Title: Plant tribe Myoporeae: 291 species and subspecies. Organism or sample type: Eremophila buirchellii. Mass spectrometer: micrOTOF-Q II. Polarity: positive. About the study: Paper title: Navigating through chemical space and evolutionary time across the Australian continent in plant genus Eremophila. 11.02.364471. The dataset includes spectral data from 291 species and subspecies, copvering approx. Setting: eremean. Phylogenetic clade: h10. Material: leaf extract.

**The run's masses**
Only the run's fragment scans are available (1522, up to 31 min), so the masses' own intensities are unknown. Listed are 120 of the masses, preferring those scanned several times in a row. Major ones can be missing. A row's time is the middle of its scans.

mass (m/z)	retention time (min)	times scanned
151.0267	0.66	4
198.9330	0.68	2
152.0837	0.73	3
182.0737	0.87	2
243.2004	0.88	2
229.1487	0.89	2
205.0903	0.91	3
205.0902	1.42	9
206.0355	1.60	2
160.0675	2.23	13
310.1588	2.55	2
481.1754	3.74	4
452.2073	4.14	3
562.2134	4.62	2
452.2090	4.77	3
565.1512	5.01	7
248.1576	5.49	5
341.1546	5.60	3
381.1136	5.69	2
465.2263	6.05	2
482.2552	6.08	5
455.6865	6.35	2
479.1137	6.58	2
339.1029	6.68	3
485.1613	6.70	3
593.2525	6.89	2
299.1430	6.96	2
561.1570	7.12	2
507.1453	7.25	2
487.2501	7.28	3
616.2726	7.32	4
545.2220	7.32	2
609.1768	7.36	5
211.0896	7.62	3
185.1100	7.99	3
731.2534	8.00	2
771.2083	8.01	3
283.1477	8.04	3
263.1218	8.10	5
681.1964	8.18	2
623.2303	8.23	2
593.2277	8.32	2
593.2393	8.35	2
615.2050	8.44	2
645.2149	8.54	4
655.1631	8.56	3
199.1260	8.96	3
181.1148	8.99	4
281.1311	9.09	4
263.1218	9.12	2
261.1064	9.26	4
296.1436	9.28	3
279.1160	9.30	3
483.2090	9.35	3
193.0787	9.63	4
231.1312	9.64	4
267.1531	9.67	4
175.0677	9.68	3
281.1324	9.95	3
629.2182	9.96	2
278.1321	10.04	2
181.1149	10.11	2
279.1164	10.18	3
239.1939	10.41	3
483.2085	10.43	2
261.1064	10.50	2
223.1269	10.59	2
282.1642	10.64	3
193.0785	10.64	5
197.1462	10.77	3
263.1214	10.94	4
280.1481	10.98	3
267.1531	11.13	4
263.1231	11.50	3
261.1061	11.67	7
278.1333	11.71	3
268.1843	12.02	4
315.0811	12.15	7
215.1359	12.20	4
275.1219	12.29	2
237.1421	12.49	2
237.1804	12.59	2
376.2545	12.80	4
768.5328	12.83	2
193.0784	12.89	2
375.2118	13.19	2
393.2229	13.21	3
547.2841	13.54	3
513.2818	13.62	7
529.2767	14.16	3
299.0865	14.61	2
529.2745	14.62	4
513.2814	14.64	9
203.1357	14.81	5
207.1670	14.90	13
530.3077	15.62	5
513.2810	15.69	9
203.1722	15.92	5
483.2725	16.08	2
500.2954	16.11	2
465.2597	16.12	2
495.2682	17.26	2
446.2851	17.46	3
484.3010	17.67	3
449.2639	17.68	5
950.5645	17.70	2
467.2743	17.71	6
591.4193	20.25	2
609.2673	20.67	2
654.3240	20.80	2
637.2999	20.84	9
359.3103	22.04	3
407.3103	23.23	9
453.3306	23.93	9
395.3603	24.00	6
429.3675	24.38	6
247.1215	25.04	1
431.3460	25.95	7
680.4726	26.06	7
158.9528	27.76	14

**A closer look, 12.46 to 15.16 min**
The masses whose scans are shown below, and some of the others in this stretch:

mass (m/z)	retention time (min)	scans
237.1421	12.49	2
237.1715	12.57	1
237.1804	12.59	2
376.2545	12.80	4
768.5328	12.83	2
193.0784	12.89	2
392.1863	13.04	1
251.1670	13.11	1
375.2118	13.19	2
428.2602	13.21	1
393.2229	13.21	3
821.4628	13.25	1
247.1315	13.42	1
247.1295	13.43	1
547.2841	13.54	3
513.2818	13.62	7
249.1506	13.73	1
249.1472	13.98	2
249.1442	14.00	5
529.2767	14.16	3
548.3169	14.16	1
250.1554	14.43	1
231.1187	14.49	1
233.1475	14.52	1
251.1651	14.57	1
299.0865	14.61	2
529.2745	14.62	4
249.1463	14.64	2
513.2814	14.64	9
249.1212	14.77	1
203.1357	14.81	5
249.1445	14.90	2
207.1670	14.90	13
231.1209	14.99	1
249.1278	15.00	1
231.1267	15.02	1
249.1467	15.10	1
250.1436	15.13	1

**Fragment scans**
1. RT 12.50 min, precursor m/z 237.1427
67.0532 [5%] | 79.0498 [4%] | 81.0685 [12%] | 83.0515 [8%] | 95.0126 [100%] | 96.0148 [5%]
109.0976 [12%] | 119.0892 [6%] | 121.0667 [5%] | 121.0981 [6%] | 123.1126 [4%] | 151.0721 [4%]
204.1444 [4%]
Tentative composition C12H22NaO3+. The call may need more than this one scan.

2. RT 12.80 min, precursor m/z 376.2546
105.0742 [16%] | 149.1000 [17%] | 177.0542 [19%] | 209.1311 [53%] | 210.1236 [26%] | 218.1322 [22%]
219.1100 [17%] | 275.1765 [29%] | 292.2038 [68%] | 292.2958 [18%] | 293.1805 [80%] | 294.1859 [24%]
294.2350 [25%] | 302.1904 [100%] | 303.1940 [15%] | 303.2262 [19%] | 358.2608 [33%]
[M+H]+ of C21H33N3O3; best candidate, uncertain: CC(C)(C)C(=O)Nc1cc(NC(=O)C(C)(C)C)cc(NC(=O)C(C)(C)C)c1. A better scan would help confirm this.
Chance of each structure for C21H33N3O3 [M+H]+: CC(C)(C)C(=O)Nc1cc(NC(=O)C(C)(C)C)cc(NC(=O)C(C)(C)C)c1 66% | other 34%
Peak assignments: 177.0542: C10H9O3+ | 210.1236: C10H16N3O2+ | 219.1100: C12H15N2O2+ | 275.1765: C16H23N2O2+

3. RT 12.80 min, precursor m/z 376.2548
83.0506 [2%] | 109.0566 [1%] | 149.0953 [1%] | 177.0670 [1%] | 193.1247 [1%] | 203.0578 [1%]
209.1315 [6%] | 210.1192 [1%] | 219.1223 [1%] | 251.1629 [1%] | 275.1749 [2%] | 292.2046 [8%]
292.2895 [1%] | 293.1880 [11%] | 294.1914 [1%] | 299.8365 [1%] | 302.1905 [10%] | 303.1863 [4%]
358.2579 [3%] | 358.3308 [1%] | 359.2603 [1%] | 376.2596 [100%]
Tentative composition C21H34N3O3+. A better scan would help confirm this.

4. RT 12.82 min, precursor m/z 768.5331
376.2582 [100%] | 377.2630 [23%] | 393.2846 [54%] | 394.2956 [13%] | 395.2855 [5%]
Comes out with scan 2, and together they fit one molecule, C21H33N3O3, as [M+H]+ there and [2M+NH4]+ here. The ion is then C42H70N7O6+.

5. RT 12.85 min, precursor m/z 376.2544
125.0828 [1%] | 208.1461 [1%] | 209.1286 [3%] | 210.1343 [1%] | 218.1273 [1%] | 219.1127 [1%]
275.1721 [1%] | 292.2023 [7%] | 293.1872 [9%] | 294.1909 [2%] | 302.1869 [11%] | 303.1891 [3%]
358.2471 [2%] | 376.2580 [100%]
Tentative composition C21H34N3O3+.
Chance of each structure for C21H33N3O3 [M+H]+: CC(C)(C)C(=O)Nc1cc(NC(=O)C(C)(C)C)cc(NC(=O)C(C)(C)C)c1 43% | CC(C)CC(=O)Nc1cc(NC(=O)C(C)(C)C)cc(NC(=O)C(C)(C)C)c1 4% | other 53%
Peak assignments: 209.1286: C11H17N2O2+ | 218.1273: C12H16N3O+ | 219.1127: C12H15N2O2+ | 275.1721: C16H23N2O2+ | 302.1869: C17H24N3O2+ | 358.2471: C21H32N3O2+ | 376.2580: precursor

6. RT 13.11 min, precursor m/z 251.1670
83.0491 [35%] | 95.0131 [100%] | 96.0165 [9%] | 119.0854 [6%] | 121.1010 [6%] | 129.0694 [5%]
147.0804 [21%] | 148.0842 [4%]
Tentatively Myoporone, CC(C)CC(=O)CC(C)CCC(=O)c1ccoc1 or a related isomer (C15H22O3, [M+H]+).
Chance of each structure for C15H22O3 [M+H]+: Myoporone, CC(C)CC(=O)CC(C)CCC(=O)c1ccoc1 30% | 1-(furan-3-yl)-5-hydroxy-4,8-dimethylnon-7-en-1-one, CC(C)=CCC(O)C(C)CCC(=O)c1ccoc1 7% | CC(C)CC(=O)C1C(C)CCC1(O)c1ccoc1 5% | CC(C)CC1(O)CC(C)CC1C(=O)c1ccoc1 5% | other 53%
Peak assignments: 83.0491: C5H7O+ | 95.0131: C5H3O2+ | 119.0854: C9H11+

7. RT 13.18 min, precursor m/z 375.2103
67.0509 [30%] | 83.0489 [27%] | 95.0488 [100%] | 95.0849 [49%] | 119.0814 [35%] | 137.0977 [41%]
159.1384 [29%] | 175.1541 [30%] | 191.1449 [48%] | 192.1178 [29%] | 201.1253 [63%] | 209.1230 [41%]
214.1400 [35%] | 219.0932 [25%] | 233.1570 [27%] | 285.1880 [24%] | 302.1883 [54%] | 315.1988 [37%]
Tentative composition C29H27+. May be an in-source fragment. Some main peaks are unassigned, so the spectrum may be mixed.

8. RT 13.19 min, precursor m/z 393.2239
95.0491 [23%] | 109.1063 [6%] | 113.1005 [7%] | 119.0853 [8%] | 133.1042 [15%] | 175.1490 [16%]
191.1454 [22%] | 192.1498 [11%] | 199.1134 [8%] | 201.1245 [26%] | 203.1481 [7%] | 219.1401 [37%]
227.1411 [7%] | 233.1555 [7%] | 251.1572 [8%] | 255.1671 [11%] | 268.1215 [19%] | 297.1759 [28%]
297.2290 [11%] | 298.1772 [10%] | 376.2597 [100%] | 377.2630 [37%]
Tentative composition C22H33O6+. Some main peaks are unassigned, so the spectrum may be mixed.

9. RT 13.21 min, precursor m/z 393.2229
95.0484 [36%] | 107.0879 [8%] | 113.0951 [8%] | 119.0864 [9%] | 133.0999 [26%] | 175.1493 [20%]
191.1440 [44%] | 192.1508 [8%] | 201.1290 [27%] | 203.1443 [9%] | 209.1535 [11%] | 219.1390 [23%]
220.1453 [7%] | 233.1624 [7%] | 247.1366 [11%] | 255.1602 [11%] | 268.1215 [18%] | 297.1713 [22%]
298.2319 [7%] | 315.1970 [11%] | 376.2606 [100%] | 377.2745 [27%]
C22H33O6+; most likely C22H32O6 as [M+H]+. No structure assigned. Likely class: Prenol lipids. A better scan would help confirm this.
Peak assignments: 95.0484: C6H7O+ | 113.0951: C7H13O+ | 119.0864: C9H11+ | 133.0999: C10H13+ | 175.1493: C13H19+ | 191.1440: C13H19O+ | 201.1290: C14H17O+ | 203.1443: C14H19O+ | 209.1535: C13H21O2+ | 219.1390: C14H19O2+ | 255.1602: C14H23O4+ | 297.1713: C16H25O5+ | 315.1970: C20H27O3+

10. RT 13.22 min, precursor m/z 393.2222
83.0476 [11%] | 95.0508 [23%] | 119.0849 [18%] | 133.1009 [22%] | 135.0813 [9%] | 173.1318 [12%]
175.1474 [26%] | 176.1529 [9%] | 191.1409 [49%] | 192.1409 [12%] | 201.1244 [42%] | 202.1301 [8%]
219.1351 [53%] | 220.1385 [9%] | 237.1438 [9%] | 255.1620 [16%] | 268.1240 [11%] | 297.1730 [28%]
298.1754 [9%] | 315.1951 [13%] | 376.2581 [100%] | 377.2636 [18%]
Ion formula C22H33O6+; adduct and structure open. A better scan would help confirm this. Some main peaks are unassigned, so the spectrum may be mixed.

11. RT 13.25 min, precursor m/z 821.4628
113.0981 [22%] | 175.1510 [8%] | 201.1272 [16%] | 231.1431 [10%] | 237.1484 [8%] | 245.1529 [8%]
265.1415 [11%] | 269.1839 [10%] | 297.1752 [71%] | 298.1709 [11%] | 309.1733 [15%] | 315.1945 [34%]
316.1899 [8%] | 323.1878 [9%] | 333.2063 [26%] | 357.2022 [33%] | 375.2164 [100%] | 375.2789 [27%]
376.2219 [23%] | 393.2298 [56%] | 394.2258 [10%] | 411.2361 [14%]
Tentative composition C44H69O14+. A better scan would help confirm this.
Peak assignments: 201.1272: C14H17O+ | 237.1484: C14H21O3+ | 245.1529: C16H21O2+ | 265.1415: C15H21O4+ | 315.1945: C20H27O3+ | 323.1878: C18H27O5+ | 333.2063: C20H29O4+ | 357.2022: C22H29O4+ | 375.2164: C22H31O5+ | 393.2298: C22H33O6+

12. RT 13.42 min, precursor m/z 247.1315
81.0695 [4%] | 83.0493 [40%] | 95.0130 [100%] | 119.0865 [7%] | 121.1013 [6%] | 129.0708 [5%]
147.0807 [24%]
Tentative composition C15H19O3+. A better scan would help confirm this.
Peak assignments: 81.0695: C6H9+ | 83.0493: C5H7O+ | 95.0130: C5H3O2+ | 119.0865: C9H11+

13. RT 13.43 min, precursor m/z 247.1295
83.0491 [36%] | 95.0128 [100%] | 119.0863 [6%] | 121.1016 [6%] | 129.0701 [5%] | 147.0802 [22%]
Tentative composition C15H19O3+. A better scan would help confirm this.
Peak assignments: 83.0491: C5H7O+ | 95.0128: C5H3O2+ | 119.0863: C9H11+

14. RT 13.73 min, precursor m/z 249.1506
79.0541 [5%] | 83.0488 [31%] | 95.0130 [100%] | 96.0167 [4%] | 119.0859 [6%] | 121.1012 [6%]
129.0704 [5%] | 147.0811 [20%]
C15H21O3+; most likely C15H20O3 as [M+H]+. No structure assigned.
Chance of each structure: 1-(furan-3-yl)-4,8-dimethylnon-7-ene-1,6-dione, CC(C)=CC(=O)CC(C)CCC(=O)c1ccoc1 as [M+H]+ 32% | Athanagrandione, CC(C)CC(=O)CC(C)(O)CCC(=O)c1ccoc1 as [M+H-H2O]+ 17% | other 51%
Peak assignments: 79.0541: C6H7+ | 83.0488: C5H7O+ | 95.0130: C5H3O2+ | 119.0859: C9H11+

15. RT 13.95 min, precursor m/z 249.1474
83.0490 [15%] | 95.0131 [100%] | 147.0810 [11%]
C15H21O3+; most likely C15H20O3 as [M+H]+. No structure assigned.
Chance of each structure: 1-(furan-3-yl)-4,8-dimethylnon-7-ene-1,6-dione, CC(C)=CC(=O)CC(C)CCC(=O)c1ccoc1 as [M+H]+ 32% | Athanagrandione, CC(C)CC(=O)CC(C)(O)CCC(=O)c1ccoc1 as [M+H-H2O]+ 17% | other 51%
Peak assignments: 83.0490: C5H7O+ | 95.0131: C5H3O2+

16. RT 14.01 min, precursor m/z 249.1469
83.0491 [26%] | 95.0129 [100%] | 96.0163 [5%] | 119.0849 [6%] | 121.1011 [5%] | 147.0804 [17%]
C15H21O3+; most likely C15H20O3 as [M+H]+. No structure assigned.
Chance of each structure: 1-(furan-3-yl)-4,8-dimethylnon-7-ene-1,6-dione, CC(C)=CC(=O)CC(C)CCC(=O)c1ccoc1 as [M+H]+ 32% | Athanagrandione, CC(C)CC(=O)CC(C)(O)CCC(=O)c1ccoc1 as [M+H-H2O]+ 17% | other 51%
Peak assignments: 83.0491: C5H7O+ | 95.0129: C5H3O2+ | 119.0849: C9H11+

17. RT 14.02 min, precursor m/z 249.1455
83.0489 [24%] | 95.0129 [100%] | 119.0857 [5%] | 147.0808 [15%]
C15H21O3+; most likely C15H20O3 as [M+H]+. No structure assigned.
Chance of each structure: 1-(furan-3-yl)-4,8-dimethylnon-7-ene-1,6-dione, CC(C)=CC(=O)CC(C)CCC(=O)c1ccoc1 as [M+H]+ 32% | Athanagrandione, CC(C)CC(=O)CC(C)(O)CCC(=O)c1ccoc1 as [M+H-H2O]+ 17% | other 51%
Peak assignments: 83.0489: C5H7O+ | 95.0129: C5H3O2+ | 119.0857: C9H11+

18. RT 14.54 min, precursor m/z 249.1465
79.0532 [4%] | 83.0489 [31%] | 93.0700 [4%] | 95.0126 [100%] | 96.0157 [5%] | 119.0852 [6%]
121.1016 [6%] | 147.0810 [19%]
Tentative composition C15H21O3+. A better scan would help confirm this.
Chance of each structure: 1-(furan-3-yl)-4,8-dimethylnon-7-ene-1,6-dione, CC(C)=CC(=O)CC(C)CCC(=O)c1ccoc1 as [M+H]+ 42% | Athanagrandione, CC(C)CC(=O)CC(C)(O)CCC(=O)c1ccoc1 as [M+H-H2O]+ 14% | other 44%
Peak assignments: 79.0532: C6H7+ | 83.0489: C5H7O+ | 93.0700: C7H9+ | 95.0126: C5H3O2+ | 119.0852: C9H11+

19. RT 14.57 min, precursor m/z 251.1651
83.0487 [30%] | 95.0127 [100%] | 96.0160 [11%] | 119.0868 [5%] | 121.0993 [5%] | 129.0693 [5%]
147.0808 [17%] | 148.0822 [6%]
Tentatively Myoporone, CC(C)CC(=O)CC(C)CCC(=O)c1ccoc1 or a related isomer (C15H22O3, [M+H]+).
Chance of each structure for C15H22O3 [M+H]+: Myoporone, CC(C)CC(=O)CC(C)CCC(=O)c1ccoc1 30% | 1-(furan-3-yl)-5-hydroxy-4,8-dimethylnon-7-en-1-one, CC(C)=CCC(O)C(C)CCC(=O)c1ccoc1 7% | CC(C)CC(=O)C1C(C)CCC1(O)c1ccoc1 5% | CC(C)CC1(O)CC(C)CC1C(=O)c1ccoc1 5% | other 53%
Peak assignments: 83.0487: C5H7O+ | 95.0127: C5H3O2+ | 119.0868: C9H11+

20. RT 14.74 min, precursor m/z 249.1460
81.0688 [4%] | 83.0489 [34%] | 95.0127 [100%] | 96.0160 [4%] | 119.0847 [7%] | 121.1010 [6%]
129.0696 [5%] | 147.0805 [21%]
C15H21O3+; most likely C15H20O3 as [M+H]+. No structure assigned.
Chance of each structure: 1-(furan-3-yl)-4,8-dimethylnon-7-ene-1,6-dione, CC(C)=CC(=O)CC(C)CCC(=O)c1ccoc1 as [M+H]+ 32% | Athanagrandione, CC(C)CC(=O)CC(C)(O)CCC(=O)c1ccoc1 as [M+H-H2O]+ 17% | other 51%
Peak assignments: 81.0688: C6H9+ | 83.0489: C5H7O+ | 95.0127: C5H3O2+ | 119.0847: C9H11+

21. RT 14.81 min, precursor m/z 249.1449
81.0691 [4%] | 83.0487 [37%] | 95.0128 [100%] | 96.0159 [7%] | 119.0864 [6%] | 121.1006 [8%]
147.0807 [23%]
Tentative composition C15H21O3+. A better scan would help confirm this.
Chance of each structure: 1-(furan-3-yl)-4,8-dimethylnon-7-ene-1,6-dione, CC(C)=CC(=O)CC(C)CCC(=O)c1ccoc1 as [M+H]+ 42% | Athanagrandione, CC(C)CC(=O)CC(C)(O)CCC(=O)c1ccoc1 as [M+H-H2O]+ 14% | other 44%
Peak assignments: 81.0691: C6H9+ | 83.0487: C5H7O+ | 95.0128: C5H3O2+ | 119.0864: C9H11+

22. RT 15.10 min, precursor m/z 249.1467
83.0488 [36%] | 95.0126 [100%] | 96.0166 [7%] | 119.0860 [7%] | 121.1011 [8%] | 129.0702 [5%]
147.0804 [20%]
C15H21O3+; most likely C15H20O3 as [M+H]+. No structure assigned.
Chance of each structure: 1-(furan-3-yl)-4,8-dimethylnon-7-ene-1,6-dione, CC(C)=CC(=O)CC(C)CCC(=O)c1ccoc1 as [M+H]+ 32% | Athanagrandione, CC(C)CC(=O)CC(C)(O)CCC(=O)c1ccoc1 as [M+H-H2O]+ 17% | other 51%
Peak assignments: 83.0488: C5H7O+ | 95.0126: C5H3O2+ | 119.0860: C9H11+

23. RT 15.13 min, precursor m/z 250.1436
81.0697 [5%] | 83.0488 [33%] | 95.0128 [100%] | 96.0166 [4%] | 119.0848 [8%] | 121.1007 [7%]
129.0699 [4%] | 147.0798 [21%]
Tentative composition C14H20NO3+.
Peak assignments: 81.0697: C6H9+ | 83.0488: C5H7O+ | 95.0128: C5H3O2+ | 119.0848: C9H11+

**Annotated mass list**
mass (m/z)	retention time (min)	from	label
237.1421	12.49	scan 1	tentatively C12H22NaO3+
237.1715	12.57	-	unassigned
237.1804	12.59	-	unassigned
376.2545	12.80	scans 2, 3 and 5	tentatively CC(C)(C)C(=O)Nc1cc(NC(=O)C(C)(C)C)cc(NC(=O)C(C)(C)C)c1, C21H33N3O3 [M+H]+, usually a lab contaminant
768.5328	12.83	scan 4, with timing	probably [2M+NH4]+ of the molecule that gives 376.2545 (C21H33N3O3), usually a lab contaminant
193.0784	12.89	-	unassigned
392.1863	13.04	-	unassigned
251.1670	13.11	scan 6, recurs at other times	tentatively Myoporone or an isomer, C15H22O3 [M+H]+ (perhaps background, or a peak's tail)
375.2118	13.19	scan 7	tentatively C29H27+ (the spectrum may be mixed)
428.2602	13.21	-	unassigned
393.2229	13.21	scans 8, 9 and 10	probably C22H32O6 [M+H]+
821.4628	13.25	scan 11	tentatively C44H69O14+
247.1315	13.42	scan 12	tentatively C15H19O3+
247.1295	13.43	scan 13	tentatively C15H19O3+
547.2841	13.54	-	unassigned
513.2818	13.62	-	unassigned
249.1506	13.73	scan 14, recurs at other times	probably C15H20O3 [M+H]+ (perhaps background, or a peak's tail)
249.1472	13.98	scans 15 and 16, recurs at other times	probably C15H20O3 [M+H]+ (perhaps background, or a peak's tail)
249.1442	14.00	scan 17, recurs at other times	probably C15H20O3 [M+H]+ (perhaps background, or a peak's tail)
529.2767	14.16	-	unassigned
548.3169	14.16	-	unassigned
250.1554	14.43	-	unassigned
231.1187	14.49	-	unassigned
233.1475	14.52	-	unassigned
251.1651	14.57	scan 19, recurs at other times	tentatively Myoporone or an isomer, C15H22O3 [M+H]+ (perhaps background, or a peak's tail)
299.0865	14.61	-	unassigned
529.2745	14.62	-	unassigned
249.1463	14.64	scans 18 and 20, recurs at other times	probably C15H20O3 [M+H]+ (perhaps background, or a peak's tail)
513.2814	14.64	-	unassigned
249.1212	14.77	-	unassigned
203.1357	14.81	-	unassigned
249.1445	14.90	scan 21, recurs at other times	tentatively C15H21O3+ (perhaps background, or a peak's tail)
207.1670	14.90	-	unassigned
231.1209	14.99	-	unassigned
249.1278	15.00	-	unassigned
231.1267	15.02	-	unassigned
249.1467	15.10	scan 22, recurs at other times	probably C15H20O3 [M+H]+ (perhaps background, or a peak's tail)
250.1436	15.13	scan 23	tentatively C14H20NO3+

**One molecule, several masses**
- At 12.80 min, 2 masses probably come from one molecule, tentatively CC(C)(C)C(=O)Nc1cc(NC(=O)C(C)(C)C)cc(NC(=O)C(C)(C)C)c1 (C21H33N3O3), usually a lab contaminant: 376.2545 [M+H]+ and 768.5328 [2M+NH4]+.